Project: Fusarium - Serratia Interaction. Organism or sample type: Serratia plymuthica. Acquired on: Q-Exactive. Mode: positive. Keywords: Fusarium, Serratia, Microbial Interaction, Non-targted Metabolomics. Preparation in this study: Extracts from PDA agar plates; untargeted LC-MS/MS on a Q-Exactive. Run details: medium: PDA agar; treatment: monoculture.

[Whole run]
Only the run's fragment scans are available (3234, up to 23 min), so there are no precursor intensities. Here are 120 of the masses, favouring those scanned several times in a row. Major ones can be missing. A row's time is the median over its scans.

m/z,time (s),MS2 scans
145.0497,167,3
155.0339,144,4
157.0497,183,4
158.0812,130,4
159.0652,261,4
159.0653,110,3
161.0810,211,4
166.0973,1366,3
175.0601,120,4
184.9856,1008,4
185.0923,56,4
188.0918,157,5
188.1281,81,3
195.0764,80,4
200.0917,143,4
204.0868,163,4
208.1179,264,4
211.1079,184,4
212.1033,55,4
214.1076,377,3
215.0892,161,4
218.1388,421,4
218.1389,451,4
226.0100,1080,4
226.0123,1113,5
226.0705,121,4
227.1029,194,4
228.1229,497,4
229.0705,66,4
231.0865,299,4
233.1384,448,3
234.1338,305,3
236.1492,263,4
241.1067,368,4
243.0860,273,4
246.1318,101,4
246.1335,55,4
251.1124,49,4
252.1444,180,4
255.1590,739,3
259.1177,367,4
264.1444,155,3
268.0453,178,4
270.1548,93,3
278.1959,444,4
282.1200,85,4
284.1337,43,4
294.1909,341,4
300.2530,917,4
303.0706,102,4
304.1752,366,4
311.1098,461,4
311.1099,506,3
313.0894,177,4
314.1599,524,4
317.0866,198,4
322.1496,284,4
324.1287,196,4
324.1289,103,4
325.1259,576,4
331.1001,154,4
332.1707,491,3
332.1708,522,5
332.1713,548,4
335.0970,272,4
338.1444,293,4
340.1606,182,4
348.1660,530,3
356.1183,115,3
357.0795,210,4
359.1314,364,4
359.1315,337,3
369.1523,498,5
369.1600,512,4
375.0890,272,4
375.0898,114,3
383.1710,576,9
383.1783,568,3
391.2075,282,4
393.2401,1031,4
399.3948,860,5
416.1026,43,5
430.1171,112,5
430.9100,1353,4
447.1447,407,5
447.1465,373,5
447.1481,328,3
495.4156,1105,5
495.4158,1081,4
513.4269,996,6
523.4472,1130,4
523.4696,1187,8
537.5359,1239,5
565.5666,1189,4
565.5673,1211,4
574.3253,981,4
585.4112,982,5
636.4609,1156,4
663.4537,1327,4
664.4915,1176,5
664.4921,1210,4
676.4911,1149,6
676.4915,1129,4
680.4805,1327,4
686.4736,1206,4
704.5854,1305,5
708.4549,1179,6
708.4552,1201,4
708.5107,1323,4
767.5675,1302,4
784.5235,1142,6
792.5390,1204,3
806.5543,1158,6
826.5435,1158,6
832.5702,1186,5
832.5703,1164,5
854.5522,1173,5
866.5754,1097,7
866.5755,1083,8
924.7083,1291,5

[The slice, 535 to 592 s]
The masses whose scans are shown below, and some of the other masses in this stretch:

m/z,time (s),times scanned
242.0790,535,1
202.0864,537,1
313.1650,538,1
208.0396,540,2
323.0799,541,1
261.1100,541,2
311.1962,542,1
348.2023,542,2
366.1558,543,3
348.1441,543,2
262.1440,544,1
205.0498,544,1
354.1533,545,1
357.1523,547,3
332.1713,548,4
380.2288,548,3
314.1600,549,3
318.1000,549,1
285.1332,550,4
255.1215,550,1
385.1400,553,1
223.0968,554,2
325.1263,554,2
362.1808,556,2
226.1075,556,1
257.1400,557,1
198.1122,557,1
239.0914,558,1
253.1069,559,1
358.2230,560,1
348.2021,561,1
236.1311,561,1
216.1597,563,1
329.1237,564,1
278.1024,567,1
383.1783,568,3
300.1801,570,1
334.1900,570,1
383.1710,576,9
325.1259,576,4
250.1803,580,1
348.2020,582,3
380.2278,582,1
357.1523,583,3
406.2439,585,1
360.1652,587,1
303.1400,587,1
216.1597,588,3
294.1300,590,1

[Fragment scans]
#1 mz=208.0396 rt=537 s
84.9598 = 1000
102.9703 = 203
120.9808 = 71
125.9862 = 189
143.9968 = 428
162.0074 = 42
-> Likely calcium adduct ion: CaC7H10N3O2+.

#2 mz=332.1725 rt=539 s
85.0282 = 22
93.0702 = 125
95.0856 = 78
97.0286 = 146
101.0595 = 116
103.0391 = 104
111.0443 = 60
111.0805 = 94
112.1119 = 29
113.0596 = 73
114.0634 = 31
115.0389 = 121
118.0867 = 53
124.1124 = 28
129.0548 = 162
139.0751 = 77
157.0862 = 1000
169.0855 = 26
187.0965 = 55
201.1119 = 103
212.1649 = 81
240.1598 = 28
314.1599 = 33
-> Ion formula probably C15H26NO7+. This scan alone may not settle the call.
Assigned peaks:
m/z 212.1649 C12H22NO2+
m/z 201.1119 C10H17O4+
m/z 187.0965 C9H15O4+
m/z 157.0862 C8H13O3+
m/z 139.0751 C8H11O2+
m/z 129.0548 C6H9O3+
m/z 118.0867 C5H12NO2+
m/z 115.0389 C5H7O3+
m/z 113.0596 C6H9O2+
m/z 111.0805 C7H11O+
m/z 111.0443 C6H7O2+
m/z 103.0391 C4H7O3+
m/z 101.0595 C5H9O2+
m/z 97.0286 C5H5O2+
m/z 95.0856 C7H11+
m/z 93.0702 C7H9+

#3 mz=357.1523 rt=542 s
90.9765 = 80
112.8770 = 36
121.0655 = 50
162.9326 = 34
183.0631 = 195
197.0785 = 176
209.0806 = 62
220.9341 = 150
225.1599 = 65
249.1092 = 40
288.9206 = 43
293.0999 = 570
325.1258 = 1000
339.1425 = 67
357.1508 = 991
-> C15H26NaO8+; most likely C15H26O8 as [M+Na]+. No structure assigned.
Assigned peaks:
m/z 357.1508 precursor
m/z 339.1425 C15H24NaO7+ loss of H2O
m/z 325.1258 C14H22NaO7+ loss of CH4O
m/z 197.0785 C8H14NaO4+
m/z 183.0631 C7H12NaO4+
m/z 121.0655 C8H9O+

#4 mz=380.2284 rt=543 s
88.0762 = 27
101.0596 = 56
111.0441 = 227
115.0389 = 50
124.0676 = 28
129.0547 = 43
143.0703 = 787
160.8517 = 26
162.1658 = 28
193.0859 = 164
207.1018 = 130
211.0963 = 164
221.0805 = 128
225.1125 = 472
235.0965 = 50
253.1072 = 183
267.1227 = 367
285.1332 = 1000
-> Formula candidates: C17H34NO8+, score 0.38. By mass alone: 143.0703 C7H11O3+, 115.0389 C5H7O3+, 111.0441 C6H7O2+.

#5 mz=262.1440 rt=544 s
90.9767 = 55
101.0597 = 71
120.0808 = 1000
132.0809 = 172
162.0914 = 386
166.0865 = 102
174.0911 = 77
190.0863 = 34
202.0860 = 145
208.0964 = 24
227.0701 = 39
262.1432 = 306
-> C15H20NO3+; most likely C15H19NO3 as [M+H]+. No structure assigned. Class: Carboxylic acids and derivatives.
Assigned peaks:
m/z 262.1432 precursor
m/z 202.0860 C12H12NO2+ loss of C3H8O
m/z 174.0911 C11H12NO+ loss of C4H8O2
m/z 166.0865 C9H12NO2+ loss of C6H8O
m/z 162.0914 C10H12NO+
m/z 132.0809 C9H10N+
m/z 120.0808 C8H10N+
m/z 101.0597 C5H9O2+

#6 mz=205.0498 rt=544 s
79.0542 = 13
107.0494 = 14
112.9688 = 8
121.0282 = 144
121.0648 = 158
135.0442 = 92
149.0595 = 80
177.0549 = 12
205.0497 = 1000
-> C11H9O4+; most likely C11H8O4 as [M+H]+. No structure assigned.
Assigned peaks:
m/z 205.0497 precursor
m/z 177.0549 C10H9O3+ loss of CO
m/z 149.0595 C9H9O2+ loss of C2O2
m/z 135.0442 C8H7O2+ loss of C3H2O2
m/z 121.0648 C8H9O+ loss of C3O3
m/z 121.0282 C7H5O2+ loss of C4H4O2
m/z 107.0494 C7H7O+ loss of C4H2O3
Candidates for C11H8O4 [M+H]+, with the chance of each:
3-hydroxy-2-(4-hydroxyphenyl)pyran-4-one, O=c1ccoc(-c2ccc(O)cc2)c1O: 0.05
6-[(E)-2-(furan-2-yl)ethenyl]-4-hydroxypyran-2-one, O=c1cc(O)cc(C=Cc2ccco2)o1: 0.05
something else: 0.90

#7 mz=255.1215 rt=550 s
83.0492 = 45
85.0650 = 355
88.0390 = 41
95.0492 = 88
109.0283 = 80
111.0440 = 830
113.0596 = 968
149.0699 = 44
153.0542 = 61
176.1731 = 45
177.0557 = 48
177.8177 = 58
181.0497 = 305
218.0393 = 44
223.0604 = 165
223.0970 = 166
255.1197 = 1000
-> Formula candidates: C13H19O5+, score 0.28. By mass alone: 95.0492 C6H7O+, 85.0650 C5H9O+.

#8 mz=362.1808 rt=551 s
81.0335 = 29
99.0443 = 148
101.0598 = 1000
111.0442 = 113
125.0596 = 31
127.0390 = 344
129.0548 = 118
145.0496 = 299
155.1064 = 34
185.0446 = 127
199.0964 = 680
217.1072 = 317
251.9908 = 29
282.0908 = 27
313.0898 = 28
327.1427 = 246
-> C16H28NO8+; most likely C16H24O8 as [M+NH4]+. No structure assigned.
Assigned peaks:
m/z 327.1427 C16H23O7+ loss of H2O + NH3
m/z 217.1072 C10H17O5+
m/z 199.0964 C10H15O4+
m/z 185.0446 C8H9O5+
m/z 145.0496 C6H9O4+
m/z 129.0548 C6H9O3+
m/z 127.0390 C6H7O3+
m/z 111.0442 C6H7O2+
m/z 101.0598 C5H9O2+
m/z 99.0443 C5H7O2+

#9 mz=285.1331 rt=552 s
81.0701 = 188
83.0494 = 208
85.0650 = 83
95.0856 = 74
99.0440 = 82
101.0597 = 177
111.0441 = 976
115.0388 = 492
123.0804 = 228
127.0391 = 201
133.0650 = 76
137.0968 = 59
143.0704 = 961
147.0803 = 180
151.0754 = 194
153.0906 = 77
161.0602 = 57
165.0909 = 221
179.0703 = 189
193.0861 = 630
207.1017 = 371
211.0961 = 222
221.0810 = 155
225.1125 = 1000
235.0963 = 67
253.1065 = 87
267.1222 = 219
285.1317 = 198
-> Composition C14H21O6+; not identified further.
Assigned peaks:
m/z 285.1317 precursor
m/z 267.1222 C14H19O5+ loss of H2O
m/z 253.1065 C13H17O5+ loss of CH4O
m/z 235.0963 C13H15O4+
m/z 225.1125 C12H17O4+ loss of C2H4O2
m/z 221.0810 C12H13O4+
m/z 211.0961 C11H15O4+ loss of C3H6O2
m/z 207.1017 C12H15O3+ loss of C2H6O3
m/z 193.0861 C11H13O3+ loss of C3H8O3
m/z 179.0703 C10H11O3+
m/z 165.0909 C10H13O2+
m/z 153.0906 C9H13O2+
m/z 151.0754 C9H11O2+
m/z 147.0803 C10H11O+
m/z 143.0704 C7H11O3+
m/z 137.0968 C9H13O+
m/z 133.0650 C9H9O+
m/z 127.0391 C6H7O3+
m/z 123.0804 C8H11O+
m/z 115.0388 C5H7O3+
m/z 111.0441 C6H7O2+
m/z 101.0597 C5H9O2+
m/z 99.0440 C5H7O2+
m/z 95.0856 C7H11+
m/z 85.0650 C5H9O+
m/z 83.0494 C5H7O+
m/z 81.0701 C6H9+

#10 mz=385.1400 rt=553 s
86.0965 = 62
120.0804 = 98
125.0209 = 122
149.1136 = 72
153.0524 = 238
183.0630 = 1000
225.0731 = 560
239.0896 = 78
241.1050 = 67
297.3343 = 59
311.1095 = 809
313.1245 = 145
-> By mass alone: 120.0804 C8H10N+, 86.0965 C5H12N+.

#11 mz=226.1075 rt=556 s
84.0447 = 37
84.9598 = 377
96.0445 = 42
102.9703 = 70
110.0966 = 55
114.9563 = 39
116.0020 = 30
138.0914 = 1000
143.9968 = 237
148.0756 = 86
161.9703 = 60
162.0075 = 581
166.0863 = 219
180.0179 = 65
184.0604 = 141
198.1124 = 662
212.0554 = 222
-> Composition C11H16NO4+; not identified further.
Assigned peaks:
m/z 198.1124 C10H16NO3+ loss of CO
m/z 184.0604 C8H10NO4+ loss of C3H6
m/z 166.0863 C9H12NO2+ loss of C2H4O2
m/z 148.0756 C9H10NO+ loss of C2H6O3
m/z 138.0914 C8H12NO+ loss of C3H4O3
m/z 110.0966 C7H12N+
m/z 96.0445 C5H6NO+

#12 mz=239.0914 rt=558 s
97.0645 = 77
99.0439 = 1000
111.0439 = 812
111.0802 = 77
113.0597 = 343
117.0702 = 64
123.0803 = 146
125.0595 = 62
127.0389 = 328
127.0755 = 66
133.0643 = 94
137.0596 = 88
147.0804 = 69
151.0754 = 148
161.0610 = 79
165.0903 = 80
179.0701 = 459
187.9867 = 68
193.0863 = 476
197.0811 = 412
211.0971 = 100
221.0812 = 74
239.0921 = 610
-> Composition C12H15O5+; not identified further.
Assigned peaks:
m/z 239.0921 precursor
m/z 221.0812 C12H13O4+ loss of H2O
m/z 211.0971 C11H15O4+ loss of CO
m/z 197.0811 C10H13O4+ loss of C2H2O
m/z 193.0863 C11H13O3+ loss of CH2O2
m/z 179.0701 C10H11O3+ loss of C2H4O2
m/z 165.0903 C10H13O2+ loss of C2H2O3
m/z 151.0754 C9H11O2+ loss of C3H4O3
m/z 147.0804 C10H11O+ loss of C2H4O4
m/z 137.0596 C8H9O2+
m/z 133.0643 C9H9O+
m/z 127.0755 C7H11O2+
m/z 127.0389 C6H7O3+
m/z 125.0595 C7H9O2+
m/z 123.0803 C8H11O+
m/z 117.0702 C9H9+
m/z 113.0597 C6H9O2+
m/z 111.0802 C7H11O+
m/z 111.0439 C6H7O2+
m/z 99.0439 C5H7O2+
m/z 97.0645 C6H9O+

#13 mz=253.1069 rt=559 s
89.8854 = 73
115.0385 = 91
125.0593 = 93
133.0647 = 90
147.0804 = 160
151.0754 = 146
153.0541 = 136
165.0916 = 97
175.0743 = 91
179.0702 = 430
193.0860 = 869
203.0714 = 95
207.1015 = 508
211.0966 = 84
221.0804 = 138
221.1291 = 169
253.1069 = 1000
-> Composition C13H17O5+; not identified further.
Assigned peaks:
m/z 253.1069 precursor
m/z 221.0804 C12H13O4+ loss of CH4O
m/z 211.0966 C11H15O4+ loss of C2H2O
m/z 207.1015 C12H15O3+ loss of CH2O2
m/z 203.0714 C12H11O3+
m/z 193.0860 C11H13O3+ loss of C2H4O2
m/z 179.0702 C10H11O3+ loss of C3H6O2
m/z 165.0916 C10H13O2+ loss of C3H4O3
m/z 153.0541 C8H9O3+
m/z 151.0754 C9H11O2+
m/z 147.0804 C10H11O+
m/z 133.0647 C9H9O+
m/z 125.0593 C7H9O2+
m/z 115.0385 C5H7O3+

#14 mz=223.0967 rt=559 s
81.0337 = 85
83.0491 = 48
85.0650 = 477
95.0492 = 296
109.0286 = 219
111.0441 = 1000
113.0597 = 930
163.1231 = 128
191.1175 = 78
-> Composition C12H15O4+; not identified further.
Assigned peaks:
m/z 113.0597 C6H9O2+
m/z 111.0441 C6H7O2+
m/z 109.0286 C6H5O2+
m/z 95.0492 C6H7O+
m/z 85.0650 C5H9O+
m/z 83.0491 C5H7O+
m/z 81.0337 C5H5O+

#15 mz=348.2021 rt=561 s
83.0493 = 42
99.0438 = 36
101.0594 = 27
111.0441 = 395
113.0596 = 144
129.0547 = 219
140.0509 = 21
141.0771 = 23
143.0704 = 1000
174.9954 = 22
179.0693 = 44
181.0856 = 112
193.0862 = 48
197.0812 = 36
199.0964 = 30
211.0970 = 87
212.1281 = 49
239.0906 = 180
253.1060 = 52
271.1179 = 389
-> C16H30NO7+; most likely C16H26O7 as [M+NH4]+. No structure assigned.
Assigned peaks:
m/z 271.1179 C13H19O6+
m/z 253.1060 C13H17O5+
m/z 212.1281 C11H18NO3+
m/z 181.0856 C10H13O3+
m/z 143.0704 C7H11O3+
m/z 129.0547 C6H9O3+
m/z 113.0596 C6H9O2+
m/z 111.0441 C6H7O2+
m/z 83.0493 C5H7O+

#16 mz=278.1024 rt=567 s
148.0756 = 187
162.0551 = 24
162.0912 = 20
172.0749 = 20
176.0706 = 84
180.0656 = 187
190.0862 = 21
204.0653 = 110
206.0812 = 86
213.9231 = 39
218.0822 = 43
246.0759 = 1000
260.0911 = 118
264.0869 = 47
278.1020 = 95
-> Composition C14H16NO5+; not identified further.
Assigned peaks:
m/z 278.1020 precursor
m/z 264.0869 C13H14NO5+ loss of CH2
m/z 260.0911 C14H14NO4+ loss of H2O
m/z 246.0759 C13H12NO4+ loss of CH4O
m/z 218.0822 C12H12NO3+ loss of C2H4O2
m/z 206.0812 C11H12NO3+ loss of C3H4O2
m/z 204.0653 C11H10NO3+ loss of C3H6O2
m/z 180.0656 C9H10NO3+ loss of C5H6O2
m/z 176.0706 C10H10NO2+
m/z 148.0756 C9H10NO+

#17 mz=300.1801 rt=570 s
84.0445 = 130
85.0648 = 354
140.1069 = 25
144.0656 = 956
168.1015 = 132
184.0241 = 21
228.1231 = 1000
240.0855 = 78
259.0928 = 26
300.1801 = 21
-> Ion formula probably C15H26NO5+.
Assigned peaks:
m/z 300.1801 precursor
m/z 228.1231 C11H18NO4+ loss of C4H8O
m/z 168.1015 C9H14NO2+
m/z 144.0656 C6H10NO3+
m/z 85.0648 C5H9O+
m/z 84.0445 C4H6NO+

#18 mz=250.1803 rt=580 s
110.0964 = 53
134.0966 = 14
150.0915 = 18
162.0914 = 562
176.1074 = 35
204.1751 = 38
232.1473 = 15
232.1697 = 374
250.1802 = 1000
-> C15H24NO2+; most likely C15H23NO2 as [M+H]+. No structure assigned.
Assigned peaks:
m/z 250.1802 precursor
m/z 232.1697 C15H22NO+ loss of H2O
m/z 204.1751 C14H22N+ loss of CH2O2
m/z 176.1074 C11H14NO+ loss of C4H10O
m/z 162.0914 C10H12NO+ loss of C5H12O
m/z 110.0964 C7H12N+

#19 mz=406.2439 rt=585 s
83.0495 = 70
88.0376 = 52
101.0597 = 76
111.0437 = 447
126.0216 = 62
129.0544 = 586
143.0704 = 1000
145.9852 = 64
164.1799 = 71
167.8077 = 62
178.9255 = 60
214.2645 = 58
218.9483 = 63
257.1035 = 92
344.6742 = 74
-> Ion formula probably C19H36NO8+.
Assigned peaks:
m/z 143.0704 C7H11O3+
m/z 129.0544 C6H9O3+
m/z 111.0437 C6H7O2+
m/z 101.0597 C5H9O2+
m/z 83.0495 C5H7O+

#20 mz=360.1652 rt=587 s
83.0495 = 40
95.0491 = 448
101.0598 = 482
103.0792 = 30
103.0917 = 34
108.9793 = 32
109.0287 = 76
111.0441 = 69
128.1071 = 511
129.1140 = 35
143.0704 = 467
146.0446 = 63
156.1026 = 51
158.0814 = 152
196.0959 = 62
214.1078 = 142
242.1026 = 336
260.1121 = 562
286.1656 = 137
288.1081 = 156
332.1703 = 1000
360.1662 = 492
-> Formula candidates: C16H26NO8+, score 0.87. Assuming C16H26NO8+: fragments: 332.1703 C15H26NO7+, 288.1081 C12H18NO7+, 286.1656 C14H24NO5+, 260.1121 C11H18NO6+, 242.1026 C11H16NO5+, 214.1078 C10H16NO4+, 196.0959 C10H14NO3+, 158.0814 C7H12NO3+, 156.1026 C8H14NO2+, 143.0704 C7H11O3+, 111.0441 C6H7O2+, 109.0287 C6H5O2+, 101.0598 C5H9O2+, 95.0491 C6H7O+. Neutral losses: CO to 332.1703, C2H2O3 to 286.1656, C6H10O4 to 214.1078.

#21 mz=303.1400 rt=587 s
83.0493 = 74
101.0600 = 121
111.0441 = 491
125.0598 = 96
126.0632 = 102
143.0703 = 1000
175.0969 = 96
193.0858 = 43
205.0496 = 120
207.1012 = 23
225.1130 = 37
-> By mass alone: 125.0598 C7H9O2+, 101.0600 C5H9O2+, 83.0493 C5H7O+.

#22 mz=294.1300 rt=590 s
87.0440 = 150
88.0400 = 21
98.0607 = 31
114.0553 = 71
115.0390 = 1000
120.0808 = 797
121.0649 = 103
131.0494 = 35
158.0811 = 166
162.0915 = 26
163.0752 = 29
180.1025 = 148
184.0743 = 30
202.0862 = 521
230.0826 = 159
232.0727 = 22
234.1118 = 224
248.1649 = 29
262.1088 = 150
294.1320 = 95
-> By mass alone: 121.0649 C8H9O+, 120.0808 C8H10N+, 115.0390 C5H7O3+, 114.0553 C5H8NO2+, 87.0440 C4H7O2+. Often a marker: 120.0808 (phenylalanine immonium); isomers are possible.

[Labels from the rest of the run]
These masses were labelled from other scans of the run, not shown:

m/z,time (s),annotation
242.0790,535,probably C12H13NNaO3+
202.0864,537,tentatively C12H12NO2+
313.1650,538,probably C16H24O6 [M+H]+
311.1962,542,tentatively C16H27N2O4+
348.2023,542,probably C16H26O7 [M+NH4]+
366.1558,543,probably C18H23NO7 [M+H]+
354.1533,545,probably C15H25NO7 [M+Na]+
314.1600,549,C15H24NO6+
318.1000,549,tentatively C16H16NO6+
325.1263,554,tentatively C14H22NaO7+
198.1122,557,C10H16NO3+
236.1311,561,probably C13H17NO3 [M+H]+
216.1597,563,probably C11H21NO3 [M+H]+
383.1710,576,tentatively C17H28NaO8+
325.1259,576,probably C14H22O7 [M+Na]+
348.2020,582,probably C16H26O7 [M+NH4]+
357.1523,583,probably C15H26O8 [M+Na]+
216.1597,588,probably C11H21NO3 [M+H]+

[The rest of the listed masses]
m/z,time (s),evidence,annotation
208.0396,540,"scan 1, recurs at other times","probably a calcium adduct ion (perhaps background, or a peak's tail)"
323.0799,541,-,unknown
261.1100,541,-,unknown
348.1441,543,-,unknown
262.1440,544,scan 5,probably C15H19NO3 [M+H]+
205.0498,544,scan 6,probably C11H8O4 [M+H]+
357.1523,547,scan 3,probably C15H26O8 [M+Na]+
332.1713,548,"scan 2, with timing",probably [M+H]+ of the molecule that gives 354.1533 (C15H25NO7)
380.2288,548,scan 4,unknown
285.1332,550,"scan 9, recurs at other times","C14H21O6+ (perhaps background, or a peak's tail)"
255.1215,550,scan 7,unknown
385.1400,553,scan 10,unknown
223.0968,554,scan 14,C12H15O4+
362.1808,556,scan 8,probably C16H24O8 [M+NH4]+
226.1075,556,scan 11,C11H16NO4+
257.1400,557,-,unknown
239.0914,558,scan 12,C12H15O5+
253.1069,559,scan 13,C13H17O5+
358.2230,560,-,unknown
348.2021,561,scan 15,probably C16H26O7 [M+NH4]+
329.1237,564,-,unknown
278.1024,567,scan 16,C14H16NO5+
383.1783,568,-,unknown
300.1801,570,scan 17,tentatively C15H26NO5+
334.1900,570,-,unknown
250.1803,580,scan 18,probably C15H23NO2 [M+H]+
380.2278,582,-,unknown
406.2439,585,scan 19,tentatively C19H36NO8+
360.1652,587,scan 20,unknown
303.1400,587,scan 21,unknown
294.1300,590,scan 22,unknown

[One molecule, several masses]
- At 545 s, 2 masses probably come from one molecule, C15H25NO7: 354.1533 [M+Na]+ and 332.1713 [M+H]+.